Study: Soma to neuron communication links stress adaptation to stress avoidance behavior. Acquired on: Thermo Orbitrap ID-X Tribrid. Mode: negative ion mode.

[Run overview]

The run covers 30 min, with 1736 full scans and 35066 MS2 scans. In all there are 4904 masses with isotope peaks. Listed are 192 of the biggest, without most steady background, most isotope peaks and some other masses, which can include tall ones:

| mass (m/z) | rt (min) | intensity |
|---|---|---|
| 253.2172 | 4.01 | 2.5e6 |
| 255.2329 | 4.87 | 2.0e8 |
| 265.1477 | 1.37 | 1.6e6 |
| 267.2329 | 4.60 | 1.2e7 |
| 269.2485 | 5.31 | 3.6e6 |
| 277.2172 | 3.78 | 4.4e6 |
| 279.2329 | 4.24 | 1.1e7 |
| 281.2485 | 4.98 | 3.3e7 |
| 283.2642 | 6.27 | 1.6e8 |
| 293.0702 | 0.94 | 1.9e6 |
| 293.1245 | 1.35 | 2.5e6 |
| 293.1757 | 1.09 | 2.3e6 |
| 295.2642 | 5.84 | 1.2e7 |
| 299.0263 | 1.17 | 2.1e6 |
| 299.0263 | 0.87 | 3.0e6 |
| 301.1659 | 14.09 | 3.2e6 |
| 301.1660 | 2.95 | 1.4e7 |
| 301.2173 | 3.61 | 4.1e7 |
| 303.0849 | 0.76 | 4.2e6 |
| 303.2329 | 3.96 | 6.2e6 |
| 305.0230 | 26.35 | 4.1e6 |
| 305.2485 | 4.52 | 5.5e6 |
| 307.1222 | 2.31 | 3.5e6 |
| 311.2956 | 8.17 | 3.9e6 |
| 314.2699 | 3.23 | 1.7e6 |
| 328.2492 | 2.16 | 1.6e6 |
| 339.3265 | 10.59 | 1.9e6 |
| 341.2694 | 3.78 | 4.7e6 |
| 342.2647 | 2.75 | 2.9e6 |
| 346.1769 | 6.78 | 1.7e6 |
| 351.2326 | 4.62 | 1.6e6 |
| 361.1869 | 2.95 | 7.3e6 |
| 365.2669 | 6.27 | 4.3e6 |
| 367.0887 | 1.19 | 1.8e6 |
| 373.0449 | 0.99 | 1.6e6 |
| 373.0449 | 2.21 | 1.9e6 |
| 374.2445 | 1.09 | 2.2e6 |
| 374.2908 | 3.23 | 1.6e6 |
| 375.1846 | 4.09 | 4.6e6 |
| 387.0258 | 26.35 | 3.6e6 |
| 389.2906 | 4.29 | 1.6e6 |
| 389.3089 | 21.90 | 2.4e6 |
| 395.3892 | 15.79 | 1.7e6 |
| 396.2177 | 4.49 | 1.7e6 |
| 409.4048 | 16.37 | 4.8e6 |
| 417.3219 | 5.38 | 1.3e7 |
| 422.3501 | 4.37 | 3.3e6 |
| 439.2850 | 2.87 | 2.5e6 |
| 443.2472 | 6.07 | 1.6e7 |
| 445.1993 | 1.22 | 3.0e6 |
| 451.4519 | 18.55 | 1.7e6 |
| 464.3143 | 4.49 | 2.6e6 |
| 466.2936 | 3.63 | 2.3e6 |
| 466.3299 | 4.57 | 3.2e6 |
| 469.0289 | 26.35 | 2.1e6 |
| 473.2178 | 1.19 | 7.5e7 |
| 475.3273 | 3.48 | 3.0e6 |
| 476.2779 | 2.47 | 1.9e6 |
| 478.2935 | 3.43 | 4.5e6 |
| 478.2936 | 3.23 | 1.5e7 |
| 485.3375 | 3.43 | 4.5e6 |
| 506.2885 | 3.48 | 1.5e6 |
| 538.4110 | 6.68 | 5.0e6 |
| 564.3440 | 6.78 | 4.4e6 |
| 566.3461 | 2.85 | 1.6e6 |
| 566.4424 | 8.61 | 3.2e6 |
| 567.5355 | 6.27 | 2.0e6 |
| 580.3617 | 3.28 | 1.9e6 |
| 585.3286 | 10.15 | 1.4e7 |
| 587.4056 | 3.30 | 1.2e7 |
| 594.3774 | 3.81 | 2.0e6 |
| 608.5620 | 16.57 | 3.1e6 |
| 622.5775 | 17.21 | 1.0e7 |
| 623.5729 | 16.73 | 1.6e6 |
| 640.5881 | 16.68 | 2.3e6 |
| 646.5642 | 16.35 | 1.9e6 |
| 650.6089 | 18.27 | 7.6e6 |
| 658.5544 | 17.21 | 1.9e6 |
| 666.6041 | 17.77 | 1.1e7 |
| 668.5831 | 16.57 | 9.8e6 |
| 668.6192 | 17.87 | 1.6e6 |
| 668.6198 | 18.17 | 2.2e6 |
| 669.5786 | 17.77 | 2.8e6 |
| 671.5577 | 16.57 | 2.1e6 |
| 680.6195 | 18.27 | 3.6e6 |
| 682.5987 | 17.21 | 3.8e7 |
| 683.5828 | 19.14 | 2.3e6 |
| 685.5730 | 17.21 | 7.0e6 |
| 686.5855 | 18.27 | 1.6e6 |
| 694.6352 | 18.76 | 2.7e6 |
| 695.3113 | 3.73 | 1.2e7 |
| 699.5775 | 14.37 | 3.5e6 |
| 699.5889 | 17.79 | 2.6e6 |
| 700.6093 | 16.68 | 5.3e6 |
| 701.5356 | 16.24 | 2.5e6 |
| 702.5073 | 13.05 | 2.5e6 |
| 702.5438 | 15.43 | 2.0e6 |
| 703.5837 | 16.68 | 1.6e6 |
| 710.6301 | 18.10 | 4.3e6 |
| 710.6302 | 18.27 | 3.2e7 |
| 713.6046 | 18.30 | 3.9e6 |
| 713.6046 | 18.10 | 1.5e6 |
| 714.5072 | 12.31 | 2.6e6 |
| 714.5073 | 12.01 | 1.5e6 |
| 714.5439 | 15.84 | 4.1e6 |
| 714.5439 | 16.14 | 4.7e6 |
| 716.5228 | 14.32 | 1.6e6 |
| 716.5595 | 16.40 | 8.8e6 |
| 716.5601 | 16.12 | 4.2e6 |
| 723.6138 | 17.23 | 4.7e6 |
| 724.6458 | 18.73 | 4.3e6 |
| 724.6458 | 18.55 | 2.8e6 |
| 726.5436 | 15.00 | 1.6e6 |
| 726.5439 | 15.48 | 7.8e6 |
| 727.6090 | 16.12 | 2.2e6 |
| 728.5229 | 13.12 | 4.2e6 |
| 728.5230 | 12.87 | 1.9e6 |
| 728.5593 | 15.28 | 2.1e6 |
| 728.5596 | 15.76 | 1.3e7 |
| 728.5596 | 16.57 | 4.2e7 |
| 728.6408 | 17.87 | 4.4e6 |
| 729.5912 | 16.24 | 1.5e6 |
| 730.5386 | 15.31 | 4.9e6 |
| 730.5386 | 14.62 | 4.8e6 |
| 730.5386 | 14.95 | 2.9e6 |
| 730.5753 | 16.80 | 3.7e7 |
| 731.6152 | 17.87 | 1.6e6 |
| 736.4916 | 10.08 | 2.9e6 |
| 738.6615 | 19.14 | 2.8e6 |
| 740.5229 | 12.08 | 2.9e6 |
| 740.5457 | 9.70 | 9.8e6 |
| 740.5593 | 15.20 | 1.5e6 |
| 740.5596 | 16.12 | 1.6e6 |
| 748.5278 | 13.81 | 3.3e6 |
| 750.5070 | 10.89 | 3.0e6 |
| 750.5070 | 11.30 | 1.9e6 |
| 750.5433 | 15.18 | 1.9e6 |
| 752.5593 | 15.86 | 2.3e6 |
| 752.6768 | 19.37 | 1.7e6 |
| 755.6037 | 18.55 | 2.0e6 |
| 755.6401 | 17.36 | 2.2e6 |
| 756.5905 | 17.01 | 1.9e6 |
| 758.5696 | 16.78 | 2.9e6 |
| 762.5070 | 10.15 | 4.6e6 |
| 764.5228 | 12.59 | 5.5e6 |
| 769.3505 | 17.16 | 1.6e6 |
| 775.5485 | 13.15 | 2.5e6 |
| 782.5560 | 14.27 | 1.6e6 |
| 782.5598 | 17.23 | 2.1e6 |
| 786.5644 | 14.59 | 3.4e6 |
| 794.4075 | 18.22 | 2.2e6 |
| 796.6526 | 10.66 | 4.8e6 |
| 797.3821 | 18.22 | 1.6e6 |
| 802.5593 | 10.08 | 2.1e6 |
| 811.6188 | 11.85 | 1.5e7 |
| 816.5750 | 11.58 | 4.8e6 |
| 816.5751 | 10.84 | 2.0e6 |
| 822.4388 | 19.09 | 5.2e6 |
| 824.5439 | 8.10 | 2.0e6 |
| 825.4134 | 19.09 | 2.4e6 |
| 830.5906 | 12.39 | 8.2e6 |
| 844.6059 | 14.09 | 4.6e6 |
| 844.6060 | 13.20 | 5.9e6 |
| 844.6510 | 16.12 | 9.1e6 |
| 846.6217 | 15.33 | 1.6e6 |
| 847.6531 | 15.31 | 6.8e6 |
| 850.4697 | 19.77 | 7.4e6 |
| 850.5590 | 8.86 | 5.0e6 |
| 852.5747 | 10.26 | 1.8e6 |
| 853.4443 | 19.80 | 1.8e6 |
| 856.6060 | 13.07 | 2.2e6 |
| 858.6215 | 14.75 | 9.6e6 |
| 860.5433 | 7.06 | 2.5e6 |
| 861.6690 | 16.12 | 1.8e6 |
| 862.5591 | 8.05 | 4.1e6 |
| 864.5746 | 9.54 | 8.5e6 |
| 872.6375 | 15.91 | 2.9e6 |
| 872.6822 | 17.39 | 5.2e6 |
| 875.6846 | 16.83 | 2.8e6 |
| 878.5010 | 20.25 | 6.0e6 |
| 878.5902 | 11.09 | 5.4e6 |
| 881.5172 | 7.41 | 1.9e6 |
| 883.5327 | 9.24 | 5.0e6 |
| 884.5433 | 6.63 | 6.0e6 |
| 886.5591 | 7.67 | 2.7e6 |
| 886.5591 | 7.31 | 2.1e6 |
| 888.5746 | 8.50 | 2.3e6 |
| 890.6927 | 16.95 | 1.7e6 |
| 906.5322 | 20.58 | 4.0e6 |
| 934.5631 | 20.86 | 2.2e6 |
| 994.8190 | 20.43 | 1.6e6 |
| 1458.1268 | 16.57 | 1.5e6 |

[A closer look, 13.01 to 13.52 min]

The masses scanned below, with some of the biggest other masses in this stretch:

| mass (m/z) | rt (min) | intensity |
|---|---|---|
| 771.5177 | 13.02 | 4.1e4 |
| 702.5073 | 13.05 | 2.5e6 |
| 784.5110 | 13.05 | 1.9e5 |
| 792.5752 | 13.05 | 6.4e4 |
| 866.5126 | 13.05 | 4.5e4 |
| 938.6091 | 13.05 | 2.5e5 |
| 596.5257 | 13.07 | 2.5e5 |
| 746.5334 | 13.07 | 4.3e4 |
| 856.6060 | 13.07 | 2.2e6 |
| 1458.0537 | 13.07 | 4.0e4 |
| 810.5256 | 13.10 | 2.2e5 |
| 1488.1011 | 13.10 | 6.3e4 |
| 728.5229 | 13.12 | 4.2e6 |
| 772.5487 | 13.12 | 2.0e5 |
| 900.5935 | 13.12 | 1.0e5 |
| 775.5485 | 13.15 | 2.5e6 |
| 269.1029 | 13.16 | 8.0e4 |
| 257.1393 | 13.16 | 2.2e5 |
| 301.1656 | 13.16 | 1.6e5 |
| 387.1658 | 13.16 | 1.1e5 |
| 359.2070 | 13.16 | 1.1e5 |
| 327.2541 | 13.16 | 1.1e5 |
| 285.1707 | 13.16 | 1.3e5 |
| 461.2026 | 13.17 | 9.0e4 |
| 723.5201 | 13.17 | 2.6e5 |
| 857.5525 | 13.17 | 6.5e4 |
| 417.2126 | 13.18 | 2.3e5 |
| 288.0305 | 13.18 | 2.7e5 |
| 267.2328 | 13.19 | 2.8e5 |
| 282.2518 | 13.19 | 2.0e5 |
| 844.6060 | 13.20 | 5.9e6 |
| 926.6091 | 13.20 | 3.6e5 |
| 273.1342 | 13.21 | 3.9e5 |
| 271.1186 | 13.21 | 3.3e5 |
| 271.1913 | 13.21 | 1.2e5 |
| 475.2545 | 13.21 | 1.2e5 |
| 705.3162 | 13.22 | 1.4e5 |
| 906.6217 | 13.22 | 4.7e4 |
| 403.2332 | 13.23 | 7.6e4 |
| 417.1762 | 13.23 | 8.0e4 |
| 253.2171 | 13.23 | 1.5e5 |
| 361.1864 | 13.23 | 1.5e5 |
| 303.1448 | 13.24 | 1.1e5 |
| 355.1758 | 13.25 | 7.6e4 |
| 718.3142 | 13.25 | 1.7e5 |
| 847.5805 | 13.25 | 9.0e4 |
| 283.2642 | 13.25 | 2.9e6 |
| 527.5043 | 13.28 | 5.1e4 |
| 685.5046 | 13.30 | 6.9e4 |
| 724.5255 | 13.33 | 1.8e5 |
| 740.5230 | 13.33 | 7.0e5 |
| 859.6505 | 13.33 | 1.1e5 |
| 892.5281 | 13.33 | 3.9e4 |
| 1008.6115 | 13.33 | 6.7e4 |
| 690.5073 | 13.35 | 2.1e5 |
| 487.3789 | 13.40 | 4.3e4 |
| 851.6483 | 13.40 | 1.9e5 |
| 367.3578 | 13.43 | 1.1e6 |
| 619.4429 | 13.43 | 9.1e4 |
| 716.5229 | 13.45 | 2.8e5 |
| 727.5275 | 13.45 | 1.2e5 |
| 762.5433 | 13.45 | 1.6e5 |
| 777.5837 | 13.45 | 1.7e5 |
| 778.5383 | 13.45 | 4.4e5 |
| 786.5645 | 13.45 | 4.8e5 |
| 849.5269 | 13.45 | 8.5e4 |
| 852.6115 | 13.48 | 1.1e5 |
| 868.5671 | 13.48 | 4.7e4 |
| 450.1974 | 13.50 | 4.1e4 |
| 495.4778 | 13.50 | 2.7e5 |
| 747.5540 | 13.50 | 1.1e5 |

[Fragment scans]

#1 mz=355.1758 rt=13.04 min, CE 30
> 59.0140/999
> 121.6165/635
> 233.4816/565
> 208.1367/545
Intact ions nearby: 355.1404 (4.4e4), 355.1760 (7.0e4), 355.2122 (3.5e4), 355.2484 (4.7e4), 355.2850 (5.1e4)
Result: Tentative composition C18H27O7-. A better scan would help confirm this. The spectrum may be mixed.

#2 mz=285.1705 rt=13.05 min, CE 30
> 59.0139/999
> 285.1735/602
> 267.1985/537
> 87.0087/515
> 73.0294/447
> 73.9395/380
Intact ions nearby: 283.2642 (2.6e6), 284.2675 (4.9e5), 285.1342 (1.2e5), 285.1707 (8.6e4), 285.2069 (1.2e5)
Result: Tentative composition C15H25O5-. The spectrum may be mixed.
Assigned peaks:
  285.1735 = C15H25O5- (precursor)
  87.0087 = C3H3O3- (C12H22O2 lost)
  73.0294 = C3H5O2-
  59.0139 = C2H3O2-

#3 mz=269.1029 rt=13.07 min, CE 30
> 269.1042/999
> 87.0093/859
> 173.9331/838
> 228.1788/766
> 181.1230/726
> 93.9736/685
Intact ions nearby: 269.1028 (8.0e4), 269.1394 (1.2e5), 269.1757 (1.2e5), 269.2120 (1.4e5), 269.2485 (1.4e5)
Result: Tentative composition C13H17O6-. The spectrum may be mixed.

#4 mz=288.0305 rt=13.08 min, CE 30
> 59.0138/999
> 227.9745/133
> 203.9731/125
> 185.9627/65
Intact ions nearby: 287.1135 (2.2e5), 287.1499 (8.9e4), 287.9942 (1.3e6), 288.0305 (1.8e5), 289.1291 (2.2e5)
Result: Tentative formulas, best first: C11H12Cl2N3O2- 0.64. The first would be C11H13Cl2N3O2 as [M-H]-. Under C11H12Cl2N3O2-: assigned product ions: 227.9745 C8H4Cl2N3O-, 203.9731 C6H4Cl2N3O-, 185.9627 C6H2Cl2N3-, 59.0138 C2H3O2-. The spectrum may be mixed.

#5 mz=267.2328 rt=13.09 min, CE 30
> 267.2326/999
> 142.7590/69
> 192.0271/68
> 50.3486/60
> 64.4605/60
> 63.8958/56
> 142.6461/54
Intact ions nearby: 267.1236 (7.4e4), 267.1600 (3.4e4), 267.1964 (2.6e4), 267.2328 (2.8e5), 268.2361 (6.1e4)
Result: Tentative composition C17H31O2-. A better scan would help confirm this.

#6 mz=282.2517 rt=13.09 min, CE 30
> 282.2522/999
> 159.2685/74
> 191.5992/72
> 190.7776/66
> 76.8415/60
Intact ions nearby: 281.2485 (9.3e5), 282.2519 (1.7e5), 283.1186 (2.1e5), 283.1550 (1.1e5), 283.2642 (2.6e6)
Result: Tentative composition C18H33O2-. What was isolated is the M+1 isotope of that ion.

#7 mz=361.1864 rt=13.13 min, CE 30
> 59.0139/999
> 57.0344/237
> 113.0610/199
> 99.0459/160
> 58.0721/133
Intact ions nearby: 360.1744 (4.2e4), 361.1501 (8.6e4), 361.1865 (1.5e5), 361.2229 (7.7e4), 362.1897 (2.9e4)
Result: Ion formula C17H29O8-; adduct and structure open.
Assigned peaks:
  113.0610 = C6H9O2-
  99.0459 = C5H7O2-
  59.0139 = C2H3O2-
  57.0344 = C3H5O-

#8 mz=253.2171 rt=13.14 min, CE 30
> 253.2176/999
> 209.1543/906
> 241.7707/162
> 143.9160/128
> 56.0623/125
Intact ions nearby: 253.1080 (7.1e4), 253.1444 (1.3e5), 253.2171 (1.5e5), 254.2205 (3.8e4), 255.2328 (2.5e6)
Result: Ion formula C16H29O2-; adduct and structure open. May be an in-source fragment.
Assigned peaks:
  253.2176 = C16H29O2- (precursor)
  209.1543 = C13H21O2- (C3H8 lost)

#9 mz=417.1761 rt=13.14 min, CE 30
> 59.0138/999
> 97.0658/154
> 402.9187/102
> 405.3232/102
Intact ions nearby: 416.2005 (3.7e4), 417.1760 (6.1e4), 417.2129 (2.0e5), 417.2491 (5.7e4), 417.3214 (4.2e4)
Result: Ion formula C19H29O10-; adduct and structure open.
Assigned peaks:
  97.0658 = C6H9O-
  59.0138 = C2H3O2-

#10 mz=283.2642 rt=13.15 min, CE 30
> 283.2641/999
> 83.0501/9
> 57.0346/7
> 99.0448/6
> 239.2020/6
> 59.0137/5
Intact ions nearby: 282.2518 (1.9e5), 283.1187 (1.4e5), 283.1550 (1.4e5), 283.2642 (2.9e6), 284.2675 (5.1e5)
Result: Ion formula C18H35O2-; adduct and structure open.
Assigned peaks:
  283.2641 = C18H35O2- (precursor)
  239.2020 = C15H27O2- (C3H8 lost)
  99.0448 = C5H7O2- (C13H28 lost)
  83.0501 = C5H7O-
  59.0137 = C2H3O2-
  57.0346 = C3H5O-

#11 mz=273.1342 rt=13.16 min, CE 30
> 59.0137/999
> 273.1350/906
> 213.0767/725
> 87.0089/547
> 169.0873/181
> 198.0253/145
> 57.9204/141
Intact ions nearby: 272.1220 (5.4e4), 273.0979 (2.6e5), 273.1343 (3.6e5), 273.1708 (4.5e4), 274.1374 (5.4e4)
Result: Ion formula C13H21O6-; adduct and structure open.
Assigned peaks:
  273.1350 = C13H21O6- (precursor)
  213.0767 = C10H13O5- (C3H8O lost)
  169.0873 = C9H13O3- (C4H8O3 lost)
  87.0089 = C3H3O3- (C10H18O3 lost)
  59.0137 = C2H3O2-

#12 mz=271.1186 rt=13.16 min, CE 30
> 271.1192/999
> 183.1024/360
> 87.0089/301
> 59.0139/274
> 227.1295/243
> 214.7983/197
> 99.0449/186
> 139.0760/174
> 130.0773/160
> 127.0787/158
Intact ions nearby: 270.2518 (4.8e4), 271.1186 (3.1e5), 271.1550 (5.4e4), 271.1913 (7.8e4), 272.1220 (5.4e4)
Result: Ion formula C13H19O6-; adduct and structure open.
Assigned peaks:
  271.1192 = C13H19O6- (precursor)
  227.1295 = C12H19O4- (CO2 lost)
  183.1024 = C10H15O3- (C3H4O3 lost)
  139.0760 = C8H11O2- (C5H8O4 lost)
  99.0449 = C5H7O2- (C8H12O4 lost)
  87.0089 = C3H3O3- (C10H16O3 lost)
  59.0139 = C2H3O2-

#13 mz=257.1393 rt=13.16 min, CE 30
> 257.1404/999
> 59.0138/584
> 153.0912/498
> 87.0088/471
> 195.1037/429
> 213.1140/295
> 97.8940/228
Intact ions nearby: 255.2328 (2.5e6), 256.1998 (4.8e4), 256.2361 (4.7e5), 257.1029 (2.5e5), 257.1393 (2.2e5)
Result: Ion formula C13H21O5-; adduct and structure open.
Assigned peaks:
  257.1404 = C13H21O5- (precursor)
  213.1140 = C11H17O4- (C2H4O lost)
  195.1037 = C11H15O3- (C2H6O2 lost)
  153.0912 = C9H13O2- (C4H8O3 lost)
  87.0088 = C3H3O3- (C10H18O2 lost)
  59.0138 = C2H3O2- (C11H18O3 lost)

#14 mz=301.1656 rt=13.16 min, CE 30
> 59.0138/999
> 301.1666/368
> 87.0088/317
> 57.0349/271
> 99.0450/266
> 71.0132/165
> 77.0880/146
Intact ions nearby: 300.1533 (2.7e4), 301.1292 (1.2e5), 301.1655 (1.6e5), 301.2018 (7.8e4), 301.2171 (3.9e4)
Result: Ion formula C15H25O6-; adduct and structure open.
Assigned peaks:
  301.1666 = C15H25O6- (precursor)
  99.0450 = C5H7O2-
  87.0088 = C3H3O3-
  71.0132 = C3H3O2-
  59.0138 = C2H3O2-
  57.0349 = C3H5O-

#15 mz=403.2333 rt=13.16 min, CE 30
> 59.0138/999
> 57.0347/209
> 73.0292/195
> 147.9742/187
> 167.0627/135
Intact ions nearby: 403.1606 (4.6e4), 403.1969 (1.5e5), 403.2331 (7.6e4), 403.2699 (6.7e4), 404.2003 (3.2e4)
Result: Ion formula C20H35O8-; adduct and structure open.
Assigned peaks:
  73.0292 = C3H5O2-
  59.0138 = C2H3O2-
  57.0347 = C3H5O-

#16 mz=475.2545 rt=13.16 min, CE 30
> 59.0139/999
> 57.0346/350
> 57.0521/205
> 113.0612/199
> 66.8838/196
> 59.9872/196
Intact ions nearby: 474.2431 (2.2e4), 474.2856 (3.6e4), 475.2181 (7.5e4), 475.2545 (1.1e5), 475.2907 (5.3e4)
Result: Ion formula C23H39O10-; adduct and structure open.
Assigned peaks:
  113.0612 = C6H9O2-
  59.0139 = C2H3O2-
  57.0346 = C3H5O-

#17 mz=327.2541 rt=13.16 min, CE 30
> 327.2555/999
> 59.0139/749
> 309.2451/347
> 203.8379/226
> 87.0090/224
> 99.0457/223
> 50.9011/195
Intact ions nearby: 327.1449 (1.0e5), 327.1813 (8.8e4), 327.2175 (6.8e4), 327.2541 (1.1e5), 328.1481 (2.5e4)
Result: Ion formula C19H35O4-; adduct and structure open.
Assigned peaks:
  327.2555 = C19H35O4- (precursor)
  99.0457 = C5H7O2-
  87.0090 = C3H3O3-
  59.0139 = C2H3O2-

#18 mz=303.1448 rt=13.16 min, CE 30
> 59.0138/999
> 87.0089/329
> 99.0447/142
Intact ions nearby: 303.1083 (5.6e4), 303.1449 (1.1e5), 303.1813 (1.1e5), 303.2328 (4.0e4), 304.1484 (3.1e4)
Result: Ion formula C14H23O7-; adduct and structure open.
Assigned peaks:
  99.0447 = C5H7O2-
  87.0089 = C3H3O3-
  59.0138 = C2H3O2-

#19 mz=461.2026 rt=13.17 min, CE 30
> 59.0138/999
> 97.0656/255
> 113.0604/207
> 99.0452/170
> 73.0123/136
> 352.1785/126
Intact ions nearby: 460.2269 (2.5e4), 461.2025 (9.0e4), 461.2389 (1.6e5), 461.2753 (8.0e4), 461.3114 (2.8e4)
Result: Ion formula C21H33O11-; adduct and structure open.
Assigned peaks:
  113.0604 = C6H9O2-
  99.0452 = C5H7O2-
  97.0656 = C6H9O-
  59.0138 = C2H3O2-

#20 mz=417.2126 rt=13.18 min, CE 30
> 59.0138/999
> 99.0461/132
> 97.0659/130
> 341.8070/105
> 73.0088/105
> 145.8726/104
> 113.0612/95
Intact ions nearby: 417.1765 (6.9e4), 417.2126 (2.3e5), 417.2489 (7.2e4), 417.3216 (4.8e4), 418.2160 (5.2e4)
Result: Ion formula C20H33O9-; adduct and structure open.
Assigned peaks:
  113.0612 = C6H9O2-
  99.0461 = C5H7O2-
  97.0659 = C6H9O-
  59.0138 = C2H3O2-

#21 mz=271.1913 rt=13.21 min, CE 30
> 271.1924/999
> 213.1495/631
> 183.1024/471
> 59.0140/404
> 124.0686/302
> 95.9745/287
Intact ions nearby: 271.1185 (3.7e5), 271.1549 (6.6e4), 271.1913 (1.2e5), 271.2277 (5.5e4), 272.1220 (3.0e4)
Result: Ion formula C15H27O4-; adduct and structure open.
Assigned peaks:
  271.1924 = C15H27O4- (precursor)
  213.1495 = C12H21O3- (C3H6O lost)
  183.1024 = C10H15O3- (C5H12O lost)
  59.0140 = C2H3O2-

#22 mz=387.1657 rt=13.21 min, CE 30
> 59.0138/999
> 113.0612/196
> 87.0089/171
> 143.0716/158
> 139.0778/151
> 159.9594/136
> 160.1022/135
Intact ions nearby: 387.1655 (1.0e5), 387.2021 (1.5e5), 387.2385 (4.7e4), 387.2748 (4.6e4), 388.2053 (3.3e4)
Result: Ion formula C18H27O9-; adduct and structure open.
Assigned peaks:
  143.0716 = C7H11O3-
  113.0612 = C6H9O2-
  87.0089 = C3H3O3-
  59.0138 = C2H3O2-

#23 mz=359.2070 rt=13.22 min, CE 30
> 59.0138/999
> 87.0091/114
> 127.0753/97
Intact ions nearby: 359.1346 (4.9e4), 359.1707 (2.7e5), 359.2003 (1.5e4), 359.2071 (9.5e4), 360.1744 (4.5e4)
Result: Ion formula C18H31O7-; adduct and structure open.
Assigned peaks:
  87.0091 = C3H3O3-
  59.0138 = C2H3O2-

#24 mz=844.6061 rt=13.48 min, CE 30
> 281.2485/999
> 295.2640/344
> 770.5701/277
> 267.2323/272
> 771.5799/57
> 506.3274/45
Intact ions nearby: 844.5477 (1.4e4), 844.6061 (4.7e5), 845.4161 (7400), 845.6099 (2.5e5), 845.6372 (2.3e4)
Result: The fragments point to phosphatidylcholine: PC 18:1_18:1, C44H84NO8P, [M+CH3COO]-.
Assigned peaks:
  770.5701 = C43H81NO8P- (C3H6O2 lost)
  295.2640 = C19H35O2-
  281.2485 = C18H33O2-
  267.2323 = C17H31O2-

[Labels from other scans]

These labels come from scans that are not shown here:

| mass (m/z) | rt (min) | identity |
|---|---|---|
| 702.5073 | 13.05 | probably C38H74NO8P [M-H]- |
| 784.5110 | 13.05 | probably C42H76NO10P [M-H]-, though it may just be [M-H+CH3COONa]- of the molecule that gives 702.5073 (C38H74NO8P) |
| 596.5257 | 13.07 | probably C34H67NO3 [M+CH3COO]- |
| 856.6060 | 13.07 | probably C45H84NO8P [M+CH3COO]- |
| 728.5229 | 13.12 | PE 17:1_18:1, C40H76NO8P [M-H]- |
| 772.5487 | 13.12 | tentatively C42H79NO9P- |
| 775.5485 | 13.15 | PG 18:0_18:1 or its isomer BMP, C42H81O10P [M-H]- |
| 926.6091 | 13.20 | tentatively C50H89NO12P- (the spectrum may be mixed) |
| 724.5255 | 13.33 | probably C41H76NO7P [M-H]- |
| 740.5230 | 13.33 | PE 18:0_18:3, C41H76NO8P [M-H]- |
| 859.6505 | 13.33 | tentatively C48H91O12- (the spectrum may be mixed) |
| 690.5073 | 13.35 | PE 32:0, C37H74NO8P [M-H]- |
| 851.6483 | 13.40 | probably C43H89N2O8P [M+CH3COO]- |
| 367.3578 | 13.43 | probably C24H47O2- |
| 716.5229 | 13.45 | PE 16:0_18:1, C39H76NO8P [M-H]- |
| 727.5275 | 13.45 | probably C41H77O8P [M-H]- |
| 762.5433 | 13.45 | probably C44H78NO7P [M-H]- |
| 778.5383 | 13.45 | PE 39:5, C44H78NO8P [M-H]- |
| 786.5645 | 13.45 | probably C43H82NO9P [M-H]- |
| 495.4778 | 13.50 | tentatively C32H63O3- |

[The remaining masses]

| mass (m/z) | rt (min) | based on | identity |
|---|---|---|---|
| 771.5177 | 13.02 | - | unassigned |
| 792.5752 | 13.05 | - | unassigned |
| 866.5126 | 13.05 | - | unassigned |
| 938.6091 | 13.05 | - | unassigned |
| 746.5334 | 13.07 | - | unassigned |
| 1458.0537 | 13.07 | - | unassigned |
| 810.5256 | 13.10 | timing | probably [M-H+CH3COONa]- of the molecule that gives 728.5229 (PE 17:1_18:1) |
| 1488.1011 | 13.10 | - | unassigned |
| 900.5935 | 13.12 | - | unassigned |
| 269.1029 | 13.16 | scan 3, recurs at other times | tentatively C13H17O6- (the spectrum may be mixed) (perhaps background, or a peak's tail) |
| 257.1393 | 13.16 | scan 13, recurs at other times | C13H21O5- (perhaps background, or a peak's tail) |
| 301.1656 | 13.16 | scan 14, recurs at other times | C15H25O6- (perhaps background, or a peak's tail) |
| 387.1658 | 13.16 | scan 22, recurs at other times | C18H27O9- (perhaps background, or a peak's tail) |
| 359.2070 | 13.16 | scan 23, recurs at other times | C18H31O7- (perhaps background, or a peak's tail) |
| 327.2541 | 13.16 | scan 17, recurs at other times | C19H35O4- (perhaps background, or a peak's tail) |
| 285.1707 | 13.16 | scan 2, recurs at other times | tentatively C15H25O5- (the spectrum may be mixed) (perhaps background, or a peak's tail) |
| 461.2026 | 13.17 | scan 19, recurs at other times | C21H33O11- (perhaps background, or a peak's tail) |
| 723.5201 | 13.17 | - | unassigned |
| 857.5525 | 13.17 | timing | probably [M-H+CH3COONa]- of the molecule that gives 775.5485 (PG 18:0_18:1 or its isomer BMP) |
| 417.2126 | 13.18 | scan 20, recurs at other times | C20H33O9- (perhaps background, or a peak's tail) |
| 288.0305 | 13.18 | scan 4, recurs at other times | unassigned (perhaps background, or a peak's tail) |
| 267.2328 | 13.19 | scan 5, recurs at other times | tentatively C17H31O2- (perhaps background, or a peak's tail) |
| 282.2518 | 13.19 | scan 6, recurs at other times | perhaps an isotope peak of C18H33O2- (perhaps background, or a peak's tail) |
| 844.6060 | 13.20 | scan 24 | PC 18:1_18:1, C44H84NO8P [M+CH3COO]- |
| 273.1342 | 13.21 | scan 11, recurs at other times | C13H21O6- (perhaps background, or a peak's tail) |
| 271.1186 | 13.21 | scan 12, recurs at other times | C13H19O6- (perhaps background, or a peak's tail) |
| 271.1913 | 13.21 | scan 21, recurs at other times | C15H27O4- (perhaps background, or a peak's tail) |
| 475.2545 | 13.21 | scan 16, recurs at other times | C23H39O10- (perhaps background, or a peak's tail) |
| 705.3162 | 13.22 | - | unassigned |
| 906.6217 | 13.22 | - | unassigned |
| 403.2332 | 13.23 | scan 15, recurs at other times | C20H35O8- (perhaps background, or a peak's tail) |
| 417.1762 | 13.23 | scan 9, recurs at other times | C19H29O10- (perhaps background, or a peak's tail) |
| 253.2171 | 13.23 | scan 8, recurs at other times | C16H29O2- (perhaps background, or a peak's tail) |
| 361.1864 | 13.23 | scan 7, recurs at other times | C17H29O8- (perhaps background, or a peak's tail) |
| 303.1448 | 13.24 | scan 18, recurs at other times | C14H23O7- (perhaps background, or a peak's tail) |
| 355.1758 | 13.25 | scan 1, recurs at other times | tentatively C18H27O7- (the spectrum may be mixed) (perhaps background, or a peak's tail) |
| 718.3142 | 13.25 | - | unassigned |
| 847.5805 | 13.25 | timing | probably [M+NO3]- of the molecule that gives 844.6060 (PC 18:1_18:1) |
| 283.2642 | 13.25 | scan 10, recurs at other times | C18H35O2- (perhaps background, or a peak's tail) |
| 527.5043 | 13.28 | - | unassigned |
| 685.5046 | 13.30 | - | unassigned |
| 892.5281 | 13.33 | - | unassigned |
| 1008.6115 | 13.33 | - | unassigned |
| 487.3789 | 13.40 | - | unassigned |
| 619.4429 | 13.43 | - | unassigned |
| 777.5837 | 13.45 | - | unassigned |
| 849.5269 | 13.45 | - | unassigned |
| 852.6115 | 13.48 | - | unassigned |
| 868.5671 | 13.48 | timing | probably [M-H+CH3COONa]- of the molecule that gives 786.5645 (C43H82NO9P) |
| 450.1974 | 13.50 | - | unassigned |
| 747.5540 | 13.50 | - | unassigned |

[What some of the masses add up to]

- At 13.12 min, 2 masses probably come from one molecule, PE 17:1_18:1 (C40H76NO8P): 728.5229 [M-H]- and 810.5256 [M-H+CH3COONa]-.
- At 13.15 min, 2 masses probably come from one molecule, PG 18:0_18:1 or its isomer BMP (C42H81O10P): 775.5485 [M-H]- and 857.5525 [M-H+CH3COONa]-.
- At 13.20 min, 2 masses probably come from one molecule, PC 18:1_18:1 (C44H84NO8P): 844.6060 [M+CH3COO]- and 847.5805 [M+NO3]-.
- At 13.45 min, 2 masses probably come from one molecule, C43H82NO9P: 786.5645 [M-H]- and 868.5671 [M-H+CH3COONa]-.